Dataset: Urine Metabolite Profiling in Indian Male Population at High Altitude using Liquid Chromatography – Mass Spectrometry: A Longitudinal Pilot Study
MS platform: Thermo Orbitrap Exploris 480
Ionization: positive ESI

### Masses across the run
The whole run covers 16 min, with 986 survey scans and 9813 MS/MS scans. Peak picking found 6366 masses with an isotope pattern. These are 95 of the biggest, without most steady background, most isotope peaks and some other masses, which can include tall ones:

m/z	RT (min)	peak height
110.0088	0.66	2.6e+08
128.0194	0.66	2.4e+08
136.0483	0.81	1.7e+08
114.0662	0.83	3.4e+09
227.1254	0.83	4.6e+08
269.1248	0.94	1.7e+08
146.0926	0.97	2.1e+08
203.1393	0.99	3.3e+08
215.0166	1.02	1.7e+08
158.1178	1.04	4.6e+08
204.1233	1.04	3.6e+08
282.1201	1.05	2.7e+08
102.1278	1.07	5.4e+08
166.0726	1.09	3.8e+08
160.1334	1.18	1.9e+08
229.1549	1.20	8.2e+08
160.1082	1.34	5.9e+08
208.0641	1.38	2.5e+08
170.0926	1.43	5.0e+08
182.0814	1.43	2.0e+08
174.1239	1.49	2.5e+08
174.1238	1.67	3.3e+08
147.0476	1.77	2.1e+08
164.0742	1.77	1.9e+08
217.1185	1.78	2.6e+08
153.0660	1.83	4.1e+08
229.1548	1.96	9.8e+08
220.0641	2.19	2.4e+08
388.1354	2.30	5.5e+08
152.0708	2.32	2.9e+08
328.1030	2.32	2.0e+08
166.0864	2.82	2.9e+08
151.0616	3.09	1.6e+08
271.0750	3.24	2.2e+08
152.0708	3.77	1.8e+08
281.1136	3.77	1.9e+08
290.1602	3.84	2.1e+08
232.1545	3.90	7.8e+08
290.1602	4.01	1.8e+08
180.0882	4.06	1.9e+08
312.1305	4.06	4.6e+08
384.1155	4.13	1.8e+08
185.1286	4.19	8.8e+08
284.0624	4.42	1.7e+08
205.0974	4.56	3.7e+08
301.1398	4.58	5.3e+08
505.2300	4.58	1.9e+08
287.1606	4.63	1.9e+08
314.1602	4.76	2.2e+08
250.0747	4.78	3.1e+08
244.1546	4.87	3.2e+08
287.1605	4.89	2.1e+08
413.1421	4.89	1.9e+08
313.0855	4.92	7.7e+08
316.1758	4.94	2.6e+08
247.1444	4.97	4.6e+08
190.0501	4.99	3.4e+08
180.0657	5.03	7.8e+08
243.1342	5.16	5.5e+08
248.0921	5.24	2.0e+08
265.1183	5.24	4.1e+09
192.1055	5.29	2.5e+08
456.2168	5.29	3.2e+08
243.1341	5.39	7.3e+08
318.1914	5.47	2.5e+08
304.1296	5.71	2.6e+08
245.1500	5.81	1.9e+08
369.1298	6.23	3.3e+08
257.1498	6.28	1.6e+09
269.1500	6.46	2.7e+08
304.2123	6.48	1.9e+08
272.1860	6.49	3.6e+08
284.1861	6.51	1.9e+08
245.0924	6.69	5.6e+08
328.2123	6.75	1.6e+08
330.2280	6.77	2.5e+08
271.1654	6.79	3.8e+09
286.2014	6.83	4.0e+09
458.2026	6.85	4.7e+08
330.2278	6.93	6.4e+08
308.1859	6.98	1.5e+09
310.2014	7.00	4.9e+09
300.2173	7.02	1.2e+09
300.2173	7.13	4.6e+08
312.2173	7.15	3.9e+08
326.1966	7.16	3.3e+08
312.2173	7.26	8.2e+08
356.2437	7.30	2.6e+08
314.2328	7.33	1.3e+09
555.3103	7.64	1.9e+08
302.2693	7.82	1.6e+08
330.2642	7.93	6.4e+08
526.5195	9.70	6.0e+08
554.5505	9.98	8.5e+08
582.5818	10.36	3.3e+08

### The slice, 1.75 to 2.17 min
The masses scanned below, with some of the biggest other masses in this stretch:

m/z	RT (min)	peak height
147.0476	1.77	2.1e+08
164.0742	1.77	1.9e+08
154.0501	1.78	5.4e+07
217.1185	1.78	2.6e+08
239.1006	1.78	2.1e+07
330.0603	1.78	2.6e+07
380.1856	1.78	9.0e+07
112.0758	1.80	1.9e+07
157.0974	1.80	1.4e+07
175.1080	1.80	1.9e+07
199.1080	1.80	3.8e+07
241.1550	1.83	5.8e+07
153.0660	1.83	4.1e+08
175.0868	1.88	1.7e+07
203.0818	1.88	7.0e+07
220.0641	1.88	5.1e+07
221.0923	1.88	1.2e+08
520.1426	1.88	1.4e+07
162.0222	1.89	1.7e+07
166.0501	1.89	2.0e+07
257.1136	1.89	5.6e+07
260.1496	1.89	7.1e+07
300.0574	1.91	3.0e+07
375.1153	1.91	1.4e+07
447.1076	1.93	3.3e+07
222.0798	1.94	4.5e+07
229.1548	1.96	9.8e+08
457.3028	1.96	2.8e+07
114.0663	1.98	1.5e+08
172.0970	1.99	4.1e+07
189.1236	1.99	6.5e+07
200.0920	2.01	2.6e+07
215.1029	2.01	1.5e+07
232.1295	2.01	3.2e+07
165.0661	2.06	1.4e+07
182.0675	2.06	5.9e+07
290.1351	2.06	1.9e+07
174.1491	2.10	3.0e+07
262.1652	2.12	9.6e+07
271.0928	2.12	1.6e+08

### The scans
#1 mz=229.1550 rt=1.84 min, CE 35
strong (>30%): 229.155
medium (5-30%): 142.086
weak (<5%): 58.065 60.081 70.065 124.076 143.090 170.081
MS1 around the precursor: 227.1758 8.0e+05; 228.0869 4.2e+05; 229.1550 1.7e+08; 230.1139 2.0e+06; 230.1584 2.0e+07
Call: Likely Tmap, CC(C(=O)N1CCCC1C(=O)[O-])[N+](C)(C)C (C11H21N2O3, [M]+). Likely class: Carboxylic acids and derivatives.
Possible structures for C11H20N2O3 [M]+ (probability):
- Tmap, CC(C(=O)N1CCCC1C(=O)[O-])[N+](C)(C)C 71%
- something else 29%
Annotated peaks:
- 58.065: C3H8N+ loss of C8H13NO3
- 60.081: C3H10N+ protonated trimethylamine
- 70.065: C4H8N+ pyrrolinium (proline/pyrrolidine immonium)
- 124.076: C7H10NO+ loss of C4H11NO2
- 142.086: C7H12NO2+ loss of C4H9NO
- 170.081: C8H12NO3+ loss of C3H9N
- 229.155: precursor

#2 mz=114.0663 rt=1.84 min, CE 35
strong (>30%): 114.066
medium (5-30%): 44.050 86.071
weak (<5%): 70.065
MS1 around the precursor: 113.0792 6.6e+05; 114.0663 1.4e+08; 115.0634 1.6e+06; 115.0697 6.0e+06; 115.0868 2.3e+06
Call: Likely formula C4H7N3O ([M+H]+, ion C4H8N3O+).
Possible structures for C4H7N3O [M+H]+ (probability):
- Creatinine, CN1CC(=O)NC1=N 30%
- something else 70%
Annotated peaks:
- 44.050: C2H6N+ loss of C2H2N2O
- 86.071: C3H8N3+ loss of CO
- 114.066: precursor

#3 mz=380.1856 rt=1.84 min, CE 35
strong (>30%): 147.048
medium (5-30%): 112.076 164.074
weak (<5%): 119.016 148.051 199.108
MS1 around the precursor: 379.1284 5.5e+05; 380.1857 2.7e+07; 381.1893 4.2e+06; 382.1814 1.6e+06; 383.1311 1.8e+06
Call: Tentative formulas, best first: C15H30N3O6S+ 0.90. If right, neutral C15H29N3O6S, [M+H]+. Assuming C15H30N3O6S+: fragment formulas: 164.074 C6H14NO2S+, 147.048 C6H11O2S+, 112.076 C6H10NO+. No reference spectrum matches.

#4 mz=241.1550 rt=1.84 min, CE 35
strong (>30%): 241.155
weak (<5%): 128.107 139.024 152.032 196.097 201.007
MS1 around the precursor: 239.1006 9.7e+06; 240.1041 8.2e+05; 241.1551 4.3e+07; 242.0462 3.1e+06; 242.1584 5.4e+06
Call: Tentative composition C12H21N2O3+. This scan alone may not settle the call.

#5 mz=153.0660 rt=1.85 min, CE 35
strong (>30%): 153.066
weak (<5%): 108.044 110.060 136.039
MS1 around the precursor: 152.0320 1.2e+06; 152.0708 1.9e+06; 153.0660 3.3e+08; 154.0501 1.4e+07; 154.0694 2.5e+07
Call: Likely N1-Methyl-2-pyridone-5-carboxamide, Cn1cc(C(N)=O)ccc1=O (C7H8N2O2, [M+H]+). Likely class: Pyridines and derivatives.
Possible structures for C7H8N2O2 [M+H]+ (probability):
- N1-Methyl-2-pyridone-5-carboxamide, Cn1cc(C(N)=O)ccc1=O 84%
- something else 16%
Annotated peaks:
- 108.044: C6H6NO+ loss of CH3NO
- 110.060: C6H8NO+ loss of HNCO
- 136.039: C7H6NO2+ loss of NH3
- 153.066: precursor

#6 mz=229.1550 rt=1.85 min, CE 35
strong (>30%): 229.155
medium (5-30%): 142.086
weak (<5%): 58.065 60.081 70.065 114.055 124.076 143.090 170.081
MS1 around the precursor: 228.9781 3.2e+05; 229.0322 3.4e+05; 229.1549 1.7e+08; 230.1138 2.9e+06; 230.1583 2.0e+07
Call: Likely Tmap, CC(C(=O)N1CCCC1C(=O)[O-])[N+](C)(C)C (C11H21N2O3, [M]+).
Possible structures for C11H20N2O3 [M]+ (probability):
- Tmap, CC(C(=O)N1CCCC1C(=O)[O-])[N+](C)(C)C 71%
- something else 29%
Annotated peaks:
- 58.065: C3H8N+ loss of C8H13NO3
- 60.081: C3H10N+ protonated trimethylamine
- 70.065: C4H8N+ pyrrolinium (proline/pyrrolidine immonium)
- 114.055: C5H8NO2+ loss of C6H13NO
- 124.076: C7H10NO+ loss of C4H11NO2
- 142.086: C7H12NO2+ loss of C4H9NO
- 170.081: C8H12NO3+ loss of C3H9N
- 229.155: precursor

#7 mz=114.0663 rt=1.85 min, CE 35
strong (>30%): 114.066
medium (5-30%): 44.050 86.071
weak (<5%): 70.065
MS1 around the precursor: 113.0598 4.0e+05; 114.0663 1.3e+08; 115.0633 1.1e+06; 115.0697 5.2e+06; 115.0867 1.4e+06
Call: Likely formula C4H7N3O ([M+H]+, ion C4H8N3O+).
Possible structures for C4H7N3O [M+H]+ (probability):
- Creatinine, CN1CC(=O)NC1=N 36%
- something else 64%
Annotated peaks:
- 44.050: C2H6N+ loss of C2H2N2O
- 86.071: C3H8N3+ loss of CO
- 114.066: precursor

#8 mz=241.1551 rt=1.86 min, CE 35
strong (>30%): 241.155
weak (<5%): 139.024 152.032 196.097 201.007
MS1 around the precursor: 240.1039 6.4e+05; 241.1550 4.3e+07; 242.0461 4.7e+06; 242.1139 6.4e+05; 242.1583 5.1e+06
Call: Tentative composition C12H21N2O3+. This scan alone may not settle the call.

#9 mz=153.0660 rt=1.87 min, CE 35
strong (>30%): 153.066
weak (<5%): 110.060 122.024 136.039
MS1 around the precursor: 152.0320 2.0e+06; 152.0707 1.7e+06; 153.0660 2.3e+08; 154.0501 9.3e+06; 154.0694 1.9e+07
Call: [M+H]+ of C7H8N2O2; best candidate, uncertain: N1-Methyl-2-pyridone-5-carboxamide, Cn1cc(C(N)=O)ccc1=O.
Possible structures for C7H8N2O2 [M+H]+ (probability):
- N1-Methyl-2-pyridone-5-carboxamide, Cn1cc(C(N)=O)ccc1=O 50%
- 6-methoxypyridine-3-carboxamide, COc1ccc(C(N)=O)cn1 5%
- something else 45%
Annotated peaks:
- 110.060: C6H8NO+ loss of HNCO
- 122.024: C6H4NO2+ loss of CH5N
- 136.039: C7H6NO2+ loss of NH3
- 153.066: precursor

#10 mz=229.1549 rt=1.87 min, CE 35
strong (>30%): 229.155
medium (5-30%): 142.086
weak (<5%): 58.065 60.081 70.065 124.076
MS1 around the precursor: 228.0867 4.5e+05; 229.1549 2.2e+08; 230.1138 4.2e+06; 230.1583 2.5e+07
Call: Likely Tmap, CC(C(=O)N1CCCC1C(=O)[O-])[N+](C)(C)C (C11H21N2O3, [M]+). Likely class: Carboxylic acids and derivatives.
Possible structures for C11H20N2O3 [M]+ (probability):
- Tmap, CC(C(=O)N1CCCC1C(=O)[O-])[N+](C)(C)C 70%
- something else 30%
Annotated peaks:
- 58.065: C3H8N+ loss of C8H13NO3
- 60.081: C3H10N+ protonated trimethylamine
- 70.065: C4H8N+ pyrrolinium (proline/pyrrolidine immonium)
- 124.076: C7H10NO+ loss of C4H11NO2
- 142.086: C7H12NO2+ loss of C4H9NO
- 229.155: precursor

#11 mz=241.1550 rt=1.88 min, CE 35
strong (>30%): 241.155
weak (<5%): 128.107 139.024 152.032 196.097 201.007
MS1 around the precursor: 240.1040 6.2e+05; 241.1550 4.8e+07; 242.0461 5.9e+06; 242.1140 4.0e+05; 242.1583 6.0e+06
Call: The ion is C12H21N2O3+. This scan alone may not settle the call.

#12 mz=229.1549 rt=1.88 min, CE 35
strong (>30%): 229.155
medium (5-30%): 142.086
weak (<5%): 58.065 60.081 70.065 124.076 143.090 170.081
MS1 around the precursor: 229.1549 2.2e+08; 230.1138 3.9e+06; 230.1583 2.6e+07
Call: Likely Tmap, CC(C(=O)N1CCCC1C(=O)[O-])[N+](C)(C)C (C11H21N2O3, [M]+). Likely class: Carboxylic acids and derivatives.
Possible structures for C11H20N2O3 [M]+ (probability):
- Tmap, CC(C(=O)N1CCCC1C(=O)[O-])[N+](C)(C)C 71%
- something else 29%
Annotated peaks:
- 58.065: C3H8N+ loss of C8H13NO3
- 60.081: C3H10N+ protonated trimethylamine
- 70.065: C4H8N+ pyrrolinium (proline/pyrrolidine immonium)
- 124.076: C7H10NO+ loss of C4H11NO2
- 142.086: C7H12NO2+ loss of C4H9NO
- 170.081: C8H12NO3+ loss of C3H9N
- 229.155: precursor

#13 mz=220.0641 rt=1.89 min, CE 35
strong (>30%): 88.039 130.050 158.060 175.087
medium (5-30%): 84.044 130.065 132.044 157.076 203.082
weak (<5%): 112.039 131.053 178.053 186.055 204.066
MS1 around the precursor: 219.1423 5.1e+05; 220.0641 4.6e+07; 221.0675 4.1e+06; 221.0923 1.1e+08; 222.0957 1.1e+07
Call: The ion is C8H14NO4S+. This scan alone may not settle the call.

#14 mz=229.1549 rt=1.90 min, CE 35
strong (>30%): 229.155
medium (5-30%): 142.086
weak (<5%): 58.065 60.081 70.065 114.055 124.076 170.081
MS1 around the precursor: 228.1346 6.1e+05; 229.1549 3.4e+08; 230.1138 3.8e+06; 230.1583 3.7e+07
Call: Likely Tmap, CC(C(=O)N1CCCC1C(=O)[O-])[N+](C)(C)C (C11H21N2O3, [M]+). Likely class: Carboxylic acids and derivatives.
Possible structures for C11H20N2O3 [M]+ (probability):
- Tmap, CC(C(=O)N1CCCC1C(=O)[O-])[N+](C)(C)C 71%
- something else 29%
Annotated peaks:
- 58.065: C3H8N+ loss of C8H13NO3
- 60.081: C3H10N+ protonated trimethylamine
- 70.065: C4H8N+ pyrrolinium (proline/pyrrolidine immonium)
- 114.055: C5H8NO2+ loss of C6H13NO
- 124.076: C7H10NO+ loss of C4H11NO2
- 142.086: C7H12NO2+ loss of C4H9NO
- 170.081: C8H12NO3+ loss of C3H9N
- 229.155: precursor

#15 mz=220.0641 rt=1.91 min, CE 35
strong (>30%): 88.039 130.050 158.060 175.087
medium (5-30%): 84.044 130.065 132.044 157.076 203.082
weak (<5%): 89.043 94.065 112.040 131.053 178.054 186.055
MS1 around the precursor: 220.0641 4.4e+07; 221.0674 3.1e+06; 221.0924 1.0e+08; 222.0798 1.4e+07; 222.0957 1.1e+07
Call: The ion is C8H14NO4S+. This scan alone may not settle the call.

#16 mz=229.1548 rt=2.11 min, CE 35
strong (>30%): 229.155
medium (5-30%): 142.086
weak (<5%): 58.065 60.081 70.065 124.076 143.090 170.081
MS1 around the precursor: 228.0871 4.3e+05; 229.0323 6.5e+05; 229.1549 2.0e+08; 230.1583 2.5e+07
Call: Likely Tmap, CC(C(=O)N1CCCC1C(=O)[O-])[N+](C)(C)C (C11H21N2O3, [M]+).
Possible structures for C11H20N2O3 [M]+ (probability):
- Tmap, CC(C(=O)N1CCCC1C(=O)[O-])[N+](C)(C)C 71%
- something else 29%
Annotated peaks:
- 58.065: C3H8N+ loss of C8H13NO3
- 60.081: C3H10N+ protonated trimethylamine
- 70.065: C4H8N+ pyrrolinium (proline/pyrrolidine immonium)
- 124.076: C7H10NO+ loss of C4H11NO2
- 142.086: C7H12NO2+ loss of C4H9NO
- 170.081: C8H12NO3+ loss of C3H9N
- 229.155: precursor

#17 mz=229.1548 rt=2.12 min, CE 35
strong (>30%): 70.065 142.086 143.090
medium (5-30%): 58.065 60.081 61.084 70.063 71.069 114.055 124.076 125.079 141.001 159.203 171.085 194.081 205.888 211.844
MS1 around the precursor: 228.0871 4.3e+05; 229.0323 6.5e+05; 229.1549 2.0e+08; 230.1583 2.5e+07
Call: The ion is C11H21N2O3+. Some main peaks are unassigned, so the spectrum may be mixed.

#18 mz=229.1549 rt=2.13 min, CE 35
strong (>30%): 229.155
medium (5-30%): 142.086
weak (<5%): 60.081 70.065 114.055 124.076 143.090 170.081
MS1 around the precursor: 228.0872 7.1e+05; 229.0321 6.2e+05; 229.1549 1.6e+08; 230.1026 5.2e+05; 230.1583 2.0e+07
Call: Likely Tmap, CC(C(=O)N1CCCC1C(=O)[O-])[N+](C)(C)C (C11H21N2O3, [M]+). Likely class: Carboxylic acids and derivatives.
Possible structures for C11H20N2O3 [M]+ (probability):
- Tmap, CC(C(=O)N1CCCC1C(=O)[O-])[N+](C)(C)C 70%
- something else 30%
Annotated peaks:
- 60.081: C3H10N+ protonated trimethylamine
- 70.065: C4H8N+ pyrrolinium (proline/pyrrolidine immonium)
- 114.055: C5H8NO2+ loss of C6H13NO
- 124.076: C7H10NO+ loss of C4H11NO2
- 142.086: C7H12NO2+ loss of C4H9NO
- 170.081: C8H12NO3+ loss of C3H9N
- 229.155: precursor

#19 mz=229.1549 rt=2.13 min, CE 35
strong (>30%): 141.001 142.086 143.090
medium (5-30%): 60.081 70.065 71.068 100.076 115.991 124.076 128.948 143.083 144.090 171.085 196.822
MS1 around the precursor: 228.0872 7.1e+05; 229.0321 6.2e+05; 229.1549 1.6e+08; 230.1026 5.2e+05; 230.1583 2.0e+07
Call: The ion is C11H21N2O3+. This scan alone may not settle the call. Some main peaks are unassigned, so the spectrum may be mixed.

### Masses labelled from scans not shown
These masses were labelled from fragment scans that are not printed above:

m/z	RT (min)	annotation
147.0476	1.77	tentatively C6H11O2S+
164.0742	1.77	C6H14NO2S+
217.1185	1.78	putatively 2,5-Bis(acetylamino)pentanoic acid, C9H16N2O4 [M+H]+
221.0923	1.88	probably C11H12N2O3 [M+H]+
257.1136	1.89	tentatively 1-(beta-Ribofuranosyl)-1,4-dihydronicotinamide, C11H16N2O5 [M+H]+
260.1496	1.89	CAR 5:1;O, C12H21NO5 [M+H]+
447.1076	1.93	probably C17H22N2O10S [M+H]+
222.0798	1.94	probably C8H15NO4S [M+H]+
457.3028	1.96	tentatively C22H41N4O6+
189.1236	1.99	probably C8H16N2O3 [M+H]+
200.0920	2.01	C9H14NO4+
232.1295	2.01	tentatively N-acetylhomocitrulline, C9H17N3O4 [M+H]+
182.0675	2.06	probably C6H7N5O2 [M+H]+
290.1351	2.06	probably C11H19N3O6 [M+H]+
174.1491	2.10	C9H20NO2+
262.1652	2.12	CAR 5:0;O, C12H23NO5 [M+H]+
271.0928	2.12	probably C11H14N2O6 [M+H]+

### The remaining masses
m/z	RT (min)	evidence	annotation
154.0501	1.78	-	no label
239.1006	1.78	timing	probably [M+Na]+ of the molecule that gives 217.1185 (putatively 2,5-Bis(acetylamino)pentanoic acid)
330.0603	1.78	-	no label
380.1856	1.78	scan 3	no label
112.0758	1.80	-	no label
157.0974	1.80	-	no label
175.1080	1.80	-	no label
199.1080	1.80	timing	probably [M+H-H2O]+ of the molecule that gives 217.1185 (putatively 2,5-Bis(acetylamino)pentanoic acid)
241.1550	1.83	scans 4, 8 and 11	tentatively C12H21N2O3+
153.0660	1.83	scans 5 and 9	likely N1-Methyl-2-pyridone-5-carboxamide, C7H8N2O2 [M+H]+
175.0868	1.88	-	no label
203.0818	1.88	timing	probably [M+H-H2O]+ of the molecule that gives 221.0923 (C11H12N2O3)
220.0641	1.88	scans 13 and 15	probably C8H14NO4S+
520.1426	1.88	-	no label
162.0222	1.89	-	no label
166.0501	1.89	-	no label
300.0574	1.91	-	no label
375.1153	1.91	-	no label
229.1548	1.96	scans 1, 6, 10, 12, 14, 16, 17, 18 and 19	likely Tmap, C11H21N2O3 [M]+
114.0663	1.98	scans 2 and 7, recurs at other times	probably C4H7N3O [M+H]+ (perhaps background, or a peak's tail)
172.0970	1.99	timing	probably [M+H-NH3]+ of the molecule that gives 189.1236 (C8H16N2O3)
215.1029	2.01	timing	probably [M+H-NH3]+ of the molecule that gives 232.1295 (tentatively N-acetylhomocitrulline)
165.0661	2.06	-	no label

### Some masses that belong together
- At 1.78 min, 3 masses probably come from one molecule, putatively 2,5-Bis(acetylamino)pentanoic acid (C9H16N2O4): 217.1185 [M+H]+, 239.1006 [M+Na]+ and 199.1080 [M+H-H2O]+.
- At 1.88 min, 2 masses probably come from one molecule, C11H12N2O3: 221.0923 [M+H]+ and 203.0818 [M+H-H2O]+.
- At 1.99 min, 2 masses probably come from one molecule, C8H16N2O3: 189.1236 [M+H]+ and 172.0970 [M+H-NH3]+.
- At 2.01 min, 2 masses probably come from one molecule, tentatively N-acetylhomocitrulline (C9H17N3O4): 232.1295 [M+H]+ and 215.1029 [M+H-NH3]+.